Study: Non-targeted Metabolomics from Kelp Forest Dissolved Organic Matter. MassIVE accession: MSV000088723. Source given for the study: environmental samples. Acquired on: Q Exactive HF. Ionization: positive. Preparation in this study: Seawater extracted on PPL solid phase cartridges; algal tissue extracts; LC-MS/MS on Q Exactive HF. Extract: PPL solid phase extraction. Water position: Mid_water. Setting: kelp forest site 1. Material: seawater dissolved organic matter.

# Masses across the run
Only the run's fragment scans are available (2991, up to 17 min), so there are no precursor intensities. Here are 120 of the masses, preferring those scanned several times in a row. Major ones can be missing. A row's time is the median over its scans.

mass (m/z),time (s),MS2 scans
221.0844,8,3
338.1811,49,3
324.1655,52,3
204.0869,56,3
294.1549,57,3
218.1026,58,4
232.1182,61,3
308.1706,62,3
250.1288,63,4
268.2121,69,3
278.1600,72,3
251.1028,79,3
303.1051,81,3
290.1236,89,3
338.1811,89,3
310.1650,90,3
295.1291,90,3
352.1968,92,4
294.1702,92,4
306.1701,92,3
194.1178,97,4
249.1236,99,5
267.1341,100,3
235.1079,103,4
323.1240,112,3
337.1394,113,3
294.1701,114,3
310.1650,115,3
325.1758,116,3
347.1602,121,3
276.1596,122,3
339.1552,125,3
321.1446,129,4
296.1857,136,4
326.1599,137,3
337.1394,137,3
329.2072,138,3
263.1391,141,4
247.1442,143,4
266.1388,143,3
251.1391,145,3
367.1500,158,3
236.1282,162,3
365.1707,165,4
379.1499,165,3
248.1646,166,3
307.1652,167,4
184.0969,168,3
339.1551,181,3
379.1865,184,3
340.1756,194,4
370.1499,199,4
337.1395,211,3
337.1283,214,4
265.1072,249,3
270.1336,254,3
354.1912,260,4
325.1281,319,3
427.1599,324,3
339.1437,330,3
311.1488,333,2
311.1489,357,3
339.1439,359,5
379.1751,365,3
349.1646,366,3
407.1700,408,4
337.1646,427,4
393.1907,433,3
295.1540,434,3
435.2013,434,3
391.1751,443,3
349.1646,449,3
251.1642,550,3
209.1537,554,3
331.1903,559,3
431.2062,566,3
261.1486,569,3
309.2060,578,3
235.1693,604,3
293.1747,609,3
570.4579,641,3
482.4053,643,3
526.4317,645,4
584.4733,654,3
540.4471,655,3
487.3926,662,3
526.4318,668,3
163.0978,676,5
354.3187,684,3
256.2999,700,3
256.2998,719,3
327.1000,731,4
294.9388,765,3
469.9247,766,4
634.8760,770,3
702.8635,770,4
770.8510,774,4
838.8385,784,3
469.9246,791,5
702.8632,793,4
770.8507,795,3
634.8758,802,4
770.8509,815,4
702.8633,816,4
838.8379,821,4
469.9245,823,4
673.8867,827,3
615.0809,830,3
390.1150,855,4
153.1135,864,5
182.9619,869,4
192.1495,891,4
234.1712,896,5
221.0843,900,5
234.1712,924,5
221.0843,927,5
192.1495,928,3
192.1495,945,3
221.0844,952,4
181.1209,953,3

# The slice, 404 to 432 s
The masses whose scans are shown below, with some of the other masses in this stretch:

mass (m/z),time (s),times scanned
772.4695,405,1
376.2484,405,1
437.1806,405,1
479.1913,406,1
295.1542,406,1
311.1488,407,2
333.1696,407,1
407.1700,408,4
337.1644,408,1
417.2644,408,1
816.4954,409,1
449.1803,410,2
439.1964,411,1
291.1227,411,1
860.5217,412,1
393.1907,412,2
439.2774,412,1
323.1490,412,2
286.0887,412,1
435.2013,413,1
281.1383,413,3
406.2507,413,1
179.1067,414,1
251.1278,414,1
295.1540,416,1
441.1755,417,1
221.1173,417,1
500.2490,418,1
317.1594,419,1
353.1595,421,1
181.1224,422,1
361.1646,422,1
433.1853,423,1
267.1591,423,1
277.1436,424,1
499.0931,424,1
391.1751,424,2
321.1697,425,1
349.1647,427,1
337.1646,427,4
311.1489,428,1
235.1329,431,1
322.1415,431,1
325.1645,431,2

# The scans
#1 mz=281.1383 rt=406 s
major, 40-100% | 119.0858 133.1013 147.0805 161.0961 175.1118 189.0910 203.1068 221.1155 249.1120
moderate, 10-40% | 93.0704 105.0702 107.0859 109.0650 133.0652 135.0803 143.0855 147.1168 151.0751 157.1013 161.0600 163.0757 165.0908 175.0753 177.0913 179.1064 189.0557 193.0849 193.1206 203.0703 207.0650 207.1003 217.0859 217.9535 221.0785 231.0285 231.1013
Likely formula C15H20O5 ([M+H]+, ion C15H21O5+). Confidence 0.86.
Peak assignments:
  93.0704: C7H9+
  105.0702: C8H9+
  107.0859: C8H11+
  109.0650: C7H9O+
  119.0858: C9H11+
  133.0652: C9H9O+
  133.1013: C10H13+
  135.0803: C9H11O+
  143.0855: C11H11+
  147.0805: C10H11O+
  147.1168: C11H15+
  151.0751: C9H11O2+
  157.1013: C12H13+
  161.0600: C10H9O2+
  161.0961: C11H13O+
  163.0757: C10H11O2+
  165.0908: C10H13O2+
  175.0753: C11H11O2+
  175.1118: C12H15O+
  177.0913: C11H13O2+
  179.1064: C11H15O2+
  189.0910: C12H13O2+ loss of C3H8O3
  203.0703: C12H11O3+
  203.1068: C13H15O2+ loss of C2H6O3
  207.0650: C11H11O4+ loss of C4H10O
  217.0859: C13H13O3+
  231.1013: C14H15O3+
  249.1120: C14H17O4+ loss of CH4O

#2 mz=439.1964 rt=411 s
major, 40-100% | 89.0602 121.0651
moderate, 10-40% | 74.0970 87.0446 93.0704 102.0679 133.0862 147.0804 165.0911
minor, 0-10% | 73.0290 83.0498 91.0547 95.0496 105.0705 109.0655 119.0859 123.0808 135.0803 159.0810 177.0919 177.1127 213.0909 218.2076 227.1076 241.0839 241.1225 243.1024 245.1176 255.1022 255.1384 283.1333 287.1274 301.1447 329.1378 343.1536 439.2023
Tentative composition C22H31O9+. Confidence 0.74.
Peak assignments:
  73.0290: C3H5O2+
  83.0498: C5H7O+
  87.0446: C4H7O2+
  89.0602: C4H9O2+
  91.0547: C7H7+
  93.0704: C7H9+
  95.0496: C6H7O+
  105.0705: C8H9+
  109.0655: C7H9O+
  119.0859: C9H11+
  121.0651: C8H9O+
  123.0808: C8H11O+
  133.0862: C6H13O3+
  135.0803: C9H11O+
  147.0804: C10H11O+
  159.0810: C11H11O+
  165.0911: C10H13O2+
  177.0919: C11H13O2+
  177.1127: C8H17O4+
  213.0909: C14H13O2+
  227.1076: C15H15O2+
  241.1225: C16H17O2+
  243.1024: C15H15O3+
  245.1176: C15H17O3+
  255.1384: C17H19O2+
  301.1447: C18H21O4+
  439.2023: C22H31O9+ precursor

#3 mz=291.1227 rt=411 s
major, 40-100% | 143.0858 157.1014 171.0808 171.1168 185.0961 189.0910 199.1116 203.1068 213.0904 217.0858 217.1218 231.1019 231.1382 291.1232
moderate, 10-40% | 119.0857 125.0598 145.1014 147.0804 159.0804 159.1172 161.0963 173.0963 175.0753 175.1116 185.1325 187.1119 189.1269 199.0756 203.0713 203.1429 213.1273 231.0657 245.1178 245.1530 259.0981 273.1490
The ion is C16H19O5+. Confidence 1.00.
Peak assignments:
  119.0857: C9H11+
  125.0598: C7H9O2+
  143.0858: C11H11+
  145.1014: C11H13+
  147.0804: C10H11O+
  157.1014: C12H13+
  159.0804: C11H11O+
  159.1172: C12H15+
  161.0963: C11H13O+
  171.0808: C12H11O+
  171.1168: C13H15+
  173.0963: C12H13O+
  175.0753: C11H11O2+
  175.1116: C12H15O+
  185.0961: C13H13O+
  185.1325: C14H17+
  187.1119: C13H15O+
  189.0910: C12H13O2+
  199.0756: C13H11O2+ loss of C3H8O3
  199.1116: C14H15O+ loss of C2H4O4
  203.0713: C12H11O3+ loss of C4H8O2
  203.1068: C13H15O2+ loss of C3H4O3
  203.1429: C14H19O+ loss of C2O4
  213.1273: C15H17O+ loss of CH2O4
  217.0858: C13H13O3+ loss of C3H6O2
  231.0657: C13H11O4+ loss of C3H8O
  231.1019: C14H15O3+ loss of C2H4O2
  245.1178: C15H17O3+ loss of CH2O2
  259.0981: C15H15O4+ loss of CH4O
  291.1232: C16H19O5+ precursor

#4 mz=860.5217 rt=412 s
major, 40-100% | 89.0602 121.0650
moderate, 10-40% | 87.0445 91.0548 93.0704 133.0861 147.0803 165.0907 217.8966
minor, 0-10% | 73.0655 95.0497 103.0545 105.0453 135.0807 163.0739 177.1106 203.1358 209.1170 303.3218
Small ions: 147.0803 C10H11O+, 133.0861 C6H13O3+, 121.0650 C8H9O+, 105.0453 C6H5N2+, 103.0545 C8H7+, 95.0497 C6H7O+, 93.0704 C7H9+, 91.0548 C7H7+, 89.0602 C4H9O2+, 87.0445 C4H7O2+. No formula scored well. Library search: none.

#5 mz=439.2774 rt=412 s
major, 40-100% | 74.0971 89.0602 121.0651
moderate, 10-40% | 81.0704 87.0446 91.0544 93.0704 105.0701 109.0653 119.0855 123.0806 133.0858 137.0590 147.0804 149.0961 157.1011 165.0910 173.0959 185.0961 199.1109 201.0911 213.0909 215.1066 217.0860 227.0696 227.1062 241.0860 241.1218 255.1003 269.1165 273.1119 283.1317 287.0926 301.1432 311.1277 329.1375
Small ions: 149.0961 C10H13O+, 147.0804 C10H11O+, 133.0858 C6H13O3+, 123.0806 C8H11O+, 121.0651 C8H9O+, 119.0855 C9H11+, 109.0653 C7H9O+, 105.0701 C8H9+, 93.0704 C7H9+, 91.0544 C7H7+, 89.0602 C4H9O2+, 87.0446 C4H7O2+, 81.0704 C6H9+, 74.0971 C4H12N+. No formula scored well. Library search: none.

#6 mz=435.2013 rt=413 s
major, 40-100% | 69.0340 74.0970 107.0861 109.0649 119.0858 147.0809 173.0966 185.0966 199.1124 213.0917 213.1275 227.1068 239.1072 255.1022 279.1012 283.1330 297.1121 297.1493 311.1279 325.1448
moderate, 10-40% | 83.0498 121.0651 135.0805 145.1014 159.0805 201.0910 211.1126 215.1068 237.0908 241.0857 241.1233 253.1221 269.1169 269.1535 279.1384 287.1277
Tentative composition C23H31O8+. Confidence 0.54.
Peak assignments:
  69.0340: C4H5O+
  83.0498: C5H7O+
  107.0861: C8H11+
  109.0649: C7H9O+
  119.0858: C9H11+
  121.0651: C8H9O+
  135.0805: C9H11O+
  145.1014: C11H13+
  147.0809: C10H11O+
  159.0805: C11H11O+
  173.0966: C12H13O+
  185.0966: C13H13O+
  199.1124: C14H15O+
  201.0910: C13H13O2+
  211.1126: C15H15O+
  213.0917: C14H13O2+
  213.1275: C15H17O+
  215.1068: C14H15O2+
  227.1068: C15H15O2+
  237.0908: C16H13O2+
  239.1072: C16H15O2+
  241.0857: C15H13O3+
  241.1233: C16H17O2+
  253.1221: C17H17O2+
  255.1022: C16H15O3+
  269.1535: C18H21O2+
  283.1330: C18H19O3+
  287.1277: C17H19O4+
  297.1493: C19H21O3+
  325.1448: C20H21O4+

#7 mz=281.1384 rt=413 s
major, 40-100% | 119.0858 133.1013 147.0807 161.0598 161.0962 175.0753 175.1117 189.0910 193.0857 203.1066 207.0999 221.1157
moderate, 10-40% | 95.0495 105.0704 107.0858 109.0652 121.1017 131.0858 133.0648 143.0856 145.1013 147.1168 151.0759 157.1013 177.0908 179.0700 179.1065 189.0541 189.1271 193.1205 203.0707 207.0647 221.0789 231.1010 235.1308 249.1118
Likely formula C15H20O5 ([M+H]+, ion C15H21O5+). Confidence 0.86.
Peak assignments:
  95.0495: C6H7O+
  105.0704: C8H9+
  107.0858: C8H11+
  109.0652: C7H9O+
  119.0858: C9H11+
  121.1017: C9H13+
  131.0858: C10H11+
  133.0648: C9H9O+
  133.1013: C10H13+
  143.0856: C11H11+
  145.1013: C11H13+
  147.0807: C10H11O+
  147.1168: C11H15+
  151.0759: C9H11O2+
  157.1013: C12H13+
  161.0598: C10H9O2+
  161.0962: C11H13O+
  175.0753: C11H11O2+
  175.1117: C12H15O+
  177.0908: C11H13O2+
  179.0700: C10H11O3+
  179.1065: C11H15O2+
  189.0910: C12H13O2+ loss of C3H8O3
  189.1271: C13H17O+ loss of C2H4O4
  193.0857: C11H13O3+ loss of C4H8O2
  203.0707: C12H11O3+
  203.1066: C13H15O2+ loss of C2H6O3

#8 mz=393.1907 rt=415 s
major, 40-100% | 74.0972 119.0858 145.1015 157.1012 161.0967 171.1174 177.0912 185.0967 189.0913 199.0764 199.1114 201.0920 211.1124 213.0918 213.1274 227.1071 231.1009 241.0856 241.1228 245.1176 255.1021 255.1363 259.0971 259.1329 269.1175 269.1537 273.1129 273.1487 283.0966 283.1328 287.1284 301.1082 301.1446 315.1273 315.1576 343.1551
Likely formula C21H28O7 ([M+H]+, ion C21H29O7+). Confidence 0.75.
Peak assignments:
  119.0858: C9H11+
  145.1015: C11H13+
  157.1012: C12H13+
  161.0967: C11H13O+
  171.1174: C13H15+
  177.0912: C11H13O2+
  185.0967: C13H13O+
  189.0913: C12H13O2+
  199.0764: C13H11O2+
  199.1114: C14H15O+
  201.0920: C13H13O2+
  211.1124: C15H15O+
  213.0918: C14H13O2+
  213.1274: C15H17O+
  227.1071: C15H15O2+
  241.1228: C16H17O2+
  245.1176: C15H17O3+
  259.0971: C15H15O4+
  259.1329: C16H19O3+
  269.1537: C18H21O2+
  273.1129: C16H17O4+
  273.1487: C17H21O3+
  283.1328: C18H19O3+
  287.1284: C17H19O4+
  301.1446: C18H21O4+ loss of C3H8O3
  343.1551: C20H23O5+

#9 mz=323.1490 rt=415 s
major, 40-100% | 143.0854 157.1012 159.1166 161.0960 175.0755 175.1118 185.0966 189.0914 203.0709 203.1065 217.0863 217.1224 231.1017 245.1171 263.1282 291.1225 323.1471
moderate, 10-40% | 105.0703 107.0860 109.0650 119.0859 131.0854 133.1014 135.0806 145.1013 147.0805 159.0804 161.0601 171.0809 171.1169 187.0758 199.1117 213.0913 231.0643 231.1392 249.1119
Losses from the precursor: CH4O to 291.1225, C2H4O2 to 263.1282, C6H10O5 to 161.0960, C6H12O6 to 143.0854. Small ions: 171.1169 C13H15+, 159.0804 C11H11O+, 157.1012 C12H13+, 147.0805 C10H11O+, 145.1013 C11H13+, 143.0854 C11H11+, 135.0806 C9H11O+, 133.1014 C10H13+, 119.0859 C9H11+, 109.0650 C7H9O+, 107.0860 C8H11+, 105.0703 C8H9+. No formula scored well. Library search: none.

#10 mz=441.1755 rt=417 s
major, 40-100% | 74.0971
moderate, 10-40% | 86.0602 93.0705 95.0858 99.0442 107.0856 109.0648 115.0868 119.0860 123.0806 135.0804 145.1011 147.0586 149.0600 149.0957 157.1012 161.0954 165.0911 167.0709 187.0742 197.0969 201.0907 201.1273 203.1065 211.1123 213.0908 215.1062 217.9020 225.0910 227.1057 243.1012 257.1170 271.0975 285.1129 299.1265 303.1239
Small ions: 167.0709 C9H11O3+, 157.1012 C12H13+, 145.1011 C11H13+, 135.0804 C9H11O+, 123.0806 C8H11O+, 119.0860 C9H11+, 115.0868 C5H11N2O+, 109.0648 C7H9O+, 107.0856 C8H11+, 99.0442 C5H7O2+, 95.0858 C7H11+, 93.0705 C7H9+, 86.0602 C4H8NO+, 74.0971 C4H12N+. No formula scored well. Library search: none.

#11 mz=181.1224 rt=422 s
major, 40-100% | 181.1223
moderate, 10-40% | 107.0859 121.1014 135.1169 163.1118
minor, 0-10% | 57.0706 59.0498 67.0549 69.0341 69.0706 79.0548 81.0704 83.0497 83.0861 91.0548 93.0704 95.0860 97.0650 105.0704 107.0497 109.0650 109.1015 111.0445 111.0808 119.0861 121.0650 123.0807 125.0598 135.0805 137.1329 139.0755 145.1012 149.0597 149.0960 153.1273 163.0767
Dihydroactinidiolide, C11H16O2, [M+H]+, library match (level 2). SMILES CC1(C)CCCC2(C)OC(=O)C=C12 Isomers are not excluded.
Peak assignments:
  57.0706: C4H9+
  59.0498: C3H7O+
  67.0549: C5H7+
  69.0341: C4H5O+
  69.0706: C5H9+
  79.0548: C6H7+
  81.0704: C6H9+
  83.0861: C6H11+ loss of C5H6O2
  91.0548: C7H7+ loss of C4H10O2
  93.0704: C7H9+ loss of C4H8O2
  95.0860: C7H11+ loss of C4H6O2
  97.0650: C6H9O+ loss of C5H8O
  105.0704: C8H9+ loss of C3H8O2
  107.0497: C7H7O+ loss of C4H10O
  107.0859: C8H11+ loss of C3H6O2
  109.1015: C8H13+ loss of C3H4O2
  111.0445: C6H7O2+ loss of C5H10
  119.0861: C9H11+ loss of C2H6O2
  121.0650: C8H9O+ loss of C3H8O
  121.1014: C9H13+ loss of C2H4O2
  123.0807: C8H11O+ loss of C3H6O
  125.0598: C7H9O2+ loss of C4H8
  135.1169: C10H15+ loss of CH2O2
  137.1329: C10H17+ loss of CO2
  139.0755: C8H11O2+ loss of C3H6
  145.1012: C11H13+ loss of 2 H2O
  153.1273: C10H17O+ loss of CO
  163.1118: C11H15O+ loss of H2O
  181.1223: C11H17O2+ precursor

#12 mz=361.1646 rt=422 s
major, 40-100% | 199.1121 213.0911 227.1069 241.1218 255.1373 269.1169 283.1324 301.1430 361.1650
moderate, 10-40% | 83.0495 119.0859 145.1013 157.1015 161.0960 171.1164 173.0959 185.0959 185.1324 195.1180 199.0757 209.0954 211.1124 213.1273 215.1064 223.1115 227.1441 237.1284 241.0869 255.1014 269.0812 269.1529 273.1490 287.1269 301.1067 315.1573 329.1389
The ion is C20H25O6+. Confidence 1.00.
Peak assignments:
  83.0495: C5H7O+
  119.0859: C9H11+
  145.1013: C11H13+
  157.1015: C12H13+
  161.0960: C11H13O+
  171.1164: C13H15+
  173.0959: C12H13O+
  185.0959: C13H13O+
  185.1324: C14H17+
  195.1180: C15H15+
  199.0757: C13H11O2+
  199.1121: C14H15O+
  211.1124: C15H15O+
  213.0911: C14H13O2+
  213.1273: C15H17O+
  215.1064: C14H15O2+
  223.1115: C16H15O+
  227.1069: C15H15O2+
  227.1441: C16H19O+
  237.1284: C17H17O+
  241.0869: C15H13O3+
  255.1014: C16H15O3+
  273.1490: C17H21O3+ loss of C3H4O3
  329.1389: C19H21O5+ loss of CH4O
  361.1650: C20H25O6+ precursor

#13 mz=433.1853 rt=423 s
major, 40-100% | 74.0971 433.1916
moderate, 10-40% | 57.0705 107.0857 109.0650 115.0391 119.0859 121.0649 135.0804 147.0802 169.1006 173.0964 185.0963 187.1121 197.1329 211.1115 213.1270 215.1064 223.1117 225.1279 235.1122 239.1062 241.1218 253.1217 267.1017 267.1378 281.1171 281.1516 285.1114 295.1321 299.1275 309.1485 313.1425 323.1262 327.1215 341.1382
Losses from the precursor: C6H12O6 to 253.1217. Small ions: 135.0804 C9H11O+, 121.0649 C8H9O+, 119.0859 C9H11+, 115.0391 C5H7O3+, 109.0650 C7H9O+, 107.0857 C8H11+, 74.0971 C4H12N+, 57.0705 C4H9+. No formula scored well. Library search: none.

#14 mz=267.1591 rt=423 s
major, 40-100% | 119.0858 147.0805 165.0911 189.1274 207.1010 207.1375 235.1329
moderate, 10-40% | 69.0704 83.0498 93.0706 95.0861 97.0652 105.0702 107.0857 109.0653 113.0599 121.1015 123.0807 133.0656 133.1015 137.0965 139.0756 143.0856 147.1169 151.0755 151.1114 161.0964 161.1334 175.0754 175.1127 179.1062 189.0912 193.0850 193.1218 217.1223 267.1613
The ion is C15H23O4+. Confidence 1.00.
Peak assignments:
  69.0704: C5H9+
  83.0498: C5H7O+
  93.0706: C7H9+
  95.0861: C7H11+
  97.0652: C6H9O+
  105.0702: C8H9+
  107.0857: C8H11+
  109.0653: C7H9O+
  113.0599: C6H9O2+
  119.0858: C9H11+
  121.1015: C9H13+
  123.0807: C8H11O+
  133.0656: C9H9O+
  133.1015: C10H13+
  137.0965: C9H13O+
  139.0756: C8H11O2+
  143.0856: C11H11+
  147.0805: C10H11O+
  147.1169: C11H15+
  151.0755: C9H11O2+
  151.1114: C10H15O+
  161.0964: C11H13O+
  161.1334: C12H17+
  165.0911: C10H13O2+
  175.1127: C12H15O+ loss of C3H8O3
  179.1062: C11H15O2+ loss of C4H8O2
  189.0912: C12H13O2+
  189.1274: C13H17O+ loss of C2H6O3
  217.1223: C14H17O2+
  235.1329: C14H19O3+ loss of CH4O
  267.1613: C15H23O4+ precursor

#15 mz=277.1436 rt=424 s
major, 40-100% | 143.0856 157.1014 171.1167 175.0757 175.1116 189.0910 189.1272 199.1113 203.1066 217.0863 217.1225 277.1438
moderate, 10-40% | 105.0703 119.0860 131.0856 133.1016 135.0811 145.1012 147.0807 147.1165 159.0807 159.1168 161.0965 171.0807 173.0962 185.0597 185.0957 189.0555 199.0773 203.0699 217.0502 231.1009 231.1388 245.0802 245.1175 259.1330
The ion is C16H21O4+. Confidence 1.00.
Peak assignments:
  105.0703: C8H9+
  119.0860: C9H11+
  131.0856: C10H11+
  133.1016: C10H13+
  135.0811: C9H11O+
  143.0856: C11H11+
  145.1012: C11H13+
  147.0807: C10H11O+
  147.1165: C11H15+
  157.1014: C12H13+
  159.0807: C11H11O+
  159.1168: C12H15+
  161.0965: C11H13O+
  171.0807: C12H11O+
  171.1167: C13H15+
  173.0962: C12H13O+
  175.0757: C11H11O2+
  175.1116: C12H15O+
  185.0957: C13H13O+ loss of C3H8O3
  189.0555: C11H9O3+ loss of C5H12O
  189.0910: C12H13O2+ loss of C4H8O2
  189.1272: C13H17O+ loss of C3H4O3
  199.1113: C14H15O+ loss of C2H6O3
  203.0699: C12H11O3+ loss of C4H10O
  203.1066: C13H15O2+ loss of C3H6O2
  217.0863: C13H13O3+ loss of C3H8O
  217.1225: C14H17O2+ loss of C2H4O2
  231.1388: C15H19O2+ loss of CH2O2
  245.1175: C15H17O3+ loss of CH4O
  259.1330: C16H19O3+ loss of H2O
  277.1438: C16H21O4+ precursor

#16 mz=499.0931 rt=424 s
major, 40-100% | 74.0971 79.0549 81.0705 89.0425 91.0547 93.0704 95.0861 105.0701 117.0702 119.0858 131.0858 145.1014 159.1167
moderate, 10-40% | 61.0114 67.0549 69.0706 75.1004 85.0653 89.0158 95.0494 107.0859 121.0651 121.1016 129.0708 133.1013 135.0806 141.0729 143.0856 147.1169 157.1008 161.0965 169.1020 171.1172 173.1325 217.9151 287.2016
Small ions: 173.1325 C13H17+, 171.1172 C13H15+, 169.1020 C13H13+, 147.1169 C11H15+, 145.1014 C11H13+, 143.0856 C11H11+, 135.0806 C9H11O+, 133.1013 C10H13+, 131.0858 C10H11+, 121.1016 C9H13+, 121.0651 C8H9O+, 119.0858 C9H11+, 117.0702 C9H9+, 107.0859 C8H11+, 105.0701 C8H9+, 95.0861 C7H11+, 95.0494 C6H7O+, 93.0704 C7H9+, 91.0547 C7H7+, 85.0653 C5H9O+, 81.0705 C6H9+, 79.0549 C6H7+, 74.0971 C4H12N+, 69.0706 C5H9+, 67.0549 C5H7+. No formula scored well. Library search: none.

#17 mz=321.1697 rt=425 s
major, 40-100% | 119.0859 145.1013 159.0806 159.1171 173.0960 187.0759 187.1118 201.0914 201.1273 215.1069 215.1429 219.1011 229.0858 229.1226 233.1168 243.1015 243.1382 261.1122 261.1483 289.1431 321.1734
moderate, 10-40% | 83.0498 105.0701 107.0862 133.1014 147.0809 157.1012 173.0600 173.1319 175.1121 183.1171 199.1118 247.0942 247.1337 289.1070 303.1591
Likely formula C18H24O5 ([M+H]+, ion C18H25O5+). Confidence 0.74.
Peak assignments:
  83.0498: C5H7O+
  105.0701: C8H9+
  107.0862: C8H11+
  119.0859: C9H11+
  133.1014: C10H13+
  145.1013: C11H13+
  147.0809: C10H11O+
  157.1012: C12H13+
  159.0806: C11H11O+
  159.1171: C12H15+
  173.0600: C11H9O2+
  173.0960: C12H13O+
  175.1121: C12H15O+
  183.1171: C14H15+
  187.0759: C12H11O2+
  187.1118: C13H15O+
  199.1118: C14H15O+
  201.0914: C13H13O2+
  201.1273: C14H17O+
  215.1069: C14H15O2+
  215.1429: C15H19O+
  229.1226: C15H17O2+ loss of C3H8O3
  243.1015: C15H15O3+
  243.1382: C16H19O2+ loss of C2H6O3
  247.1337: C15H19O3+ loss of C3H6O2
  261.1122: C15H17O4+ loss of C3H8O
  261.1483: C16H21O3+ loss of C2H4O2
  303.1591: C18H23O4+ loss of H2O
  321.1734: C18H25O5+ precursor

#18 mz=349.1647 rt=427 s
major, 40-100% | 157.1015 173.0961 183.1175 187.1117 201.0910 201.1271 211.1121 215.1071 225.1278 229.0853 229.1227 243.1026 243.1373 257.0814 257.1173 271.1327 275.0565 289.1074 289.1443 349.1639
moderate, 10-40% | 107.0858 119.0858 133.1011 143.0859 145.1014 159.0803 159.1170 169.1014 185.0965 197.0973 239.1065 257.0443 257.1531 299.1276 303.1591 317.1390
Likely formula C19H24O6 ([M+H]+, ion C19H25O6+). Confidence 0.83.
Peak assignments:
  107.0858: C8H11+
  119.0858: C9H11+
  133.1011: C10H13+
  143.0859: C11H11+
  145.1014: C11H13+
  157.1015: C12H13+
  159.0803: C11H11O+
  159.1170: C12H15+
  169.1014: C13H13+
  173.0961: C12H13O+
  183.1175: C14H15+
  185.0965: C13H13O+
  187.1117: C13H15O+
  197.0973: C14H13O+
  201.0910: C13H13O2+
  201.1271: C14H17O+
  211.1121: C15H15O+
  215.1071: C14H15O2+
  225.1278: C16H17O+
  229.1227: C15H17O2+
  239.1065: C16H15O2+
  243.1026: C15H15O3+
  257.1173: C16H17O3+ loss of C3H8O3
  271.1327: C17H19O3+ loss of C2H6O3
  289.1074: C16H17O5+ loss of C3H8O
  289.1443: C17H21O4+ loss of C2H4O2
  303.1591: C18H23O4+ loss of CH2O2
  317.1390: C18H21O5+ loss of CH4O
  349.1639: C19H25O6+ precursor

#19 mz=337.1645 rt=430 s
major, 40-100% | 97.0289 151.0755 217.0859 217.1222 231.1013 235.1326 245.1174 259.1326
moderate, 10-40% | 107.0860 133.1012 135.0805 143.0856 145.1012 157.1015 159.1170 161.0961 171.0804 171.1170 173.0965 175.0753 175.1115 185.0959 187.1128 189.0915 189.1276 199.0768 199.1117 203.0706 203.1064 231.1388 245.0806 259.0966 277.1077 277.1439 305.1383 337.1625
The ion is C18H25O6+. Confidence 1.00.
Peak assignments:
  97.0289: C5H5O2+
  107.0860: C8H11+
  133.1012: C10H13+
  135.0805: C9H11O+
  143.0856: C11H11+
  145.1012: C11H13+
  151.0755: C9H11O2+
  157.1015: C12H13+
  159.1170: C12H15+
  161.0961: C11H13O+
  171.0804: C12H11O+
  171.1170: C13H15+
  173.0965: C12H13O+
  175.0753: C11H11O2+
  175.1115: C12H15O+
  185.0959: C13H13O+
  187.1128: C13H15O+
  189.0915: C12H13O2+
  189.1276: C13H17O+
  199.1117: C14H15O+
  203.0706: C12H11O3+
  203.1064: C13H15O2+
  217.0859: C13H13O3+
  217.1222: C14H17O2+
  231.1013: C14H15O3+
  231.1388: C15H19O2+
  235.1326: C14H19O3+
  245.1174: C15H17O3+ loss of C3H8O3
  259.0966: C15H15O4+
  277.1077: C15H17O5+ loss of C3H8O
  277.1439: C16H21O4+ loss of C2H4O2
  305.1383: C17H21O5+ loss of CH4O
  337.1625: C18H25O6+ precursor

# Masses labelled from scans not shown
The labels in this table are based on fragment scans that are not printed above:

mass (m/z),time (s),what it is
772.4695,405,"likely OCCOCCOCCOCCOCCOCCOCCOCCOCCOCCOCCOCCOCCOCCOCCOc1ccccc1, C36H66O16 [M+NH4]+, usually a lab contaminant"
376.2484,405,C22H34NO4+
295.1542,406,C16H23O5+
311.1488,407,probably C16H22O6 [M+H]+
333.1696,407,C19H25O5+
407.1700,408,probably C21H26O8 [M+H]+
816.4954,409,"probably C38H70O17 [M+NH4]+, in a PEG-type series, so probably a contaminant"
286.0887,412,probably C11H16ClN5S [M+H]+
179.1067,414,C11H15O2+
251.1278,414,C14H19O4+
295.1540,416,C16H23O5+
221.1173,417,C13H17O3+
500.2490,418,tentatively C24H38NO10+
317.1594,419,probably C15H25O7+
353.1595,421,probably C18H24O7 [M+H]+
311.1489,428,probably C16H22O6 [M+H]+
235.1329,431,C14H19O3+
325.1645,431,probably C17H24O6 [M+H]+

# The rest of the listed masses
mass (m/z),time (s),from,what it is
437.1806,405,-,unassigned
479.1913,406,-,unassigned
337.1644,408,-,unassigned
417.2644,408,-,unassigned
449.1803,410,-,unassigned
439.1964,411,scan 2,tentatively C22H31O9+
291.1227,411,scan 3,C16H19O5+
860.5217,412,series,"likely a PEG-type polymer or detergent, one of a series 44.026 Da apart in neutral mass"
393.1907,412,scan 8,probably C21H28O7 [M+H]+
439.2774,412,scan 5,unassigned
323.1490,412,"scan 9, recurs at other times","unassigned (perhaps background, or a peak's tail)"
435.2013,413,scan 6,tentatively C23H31O8+
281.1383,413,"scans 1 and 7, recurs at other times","probably C15H20O5 [M+H]+ (perhaps background, or a peak's tail)"
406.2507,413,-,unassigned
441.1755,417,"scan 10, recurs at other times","unassigned (perhaps background, or a peak's tail)"
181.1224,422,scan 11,"putatively Dihydroactinidiolide, C11H16O2 [M+H]+"
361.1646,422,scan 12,C20H25O6+
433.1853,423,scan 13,unassigned
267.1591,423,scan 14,C15H23O4+
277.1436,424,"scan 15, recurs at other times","C16H21O4+ (perhaps background, or a peak's tail)"
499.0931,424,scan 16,unassigned
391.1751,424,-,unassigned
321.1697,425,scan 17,probably C18H24O5 [M+H]+
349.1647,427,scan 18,probably C19H24O6 [M+H]+
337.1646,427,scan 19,C18H25O6+
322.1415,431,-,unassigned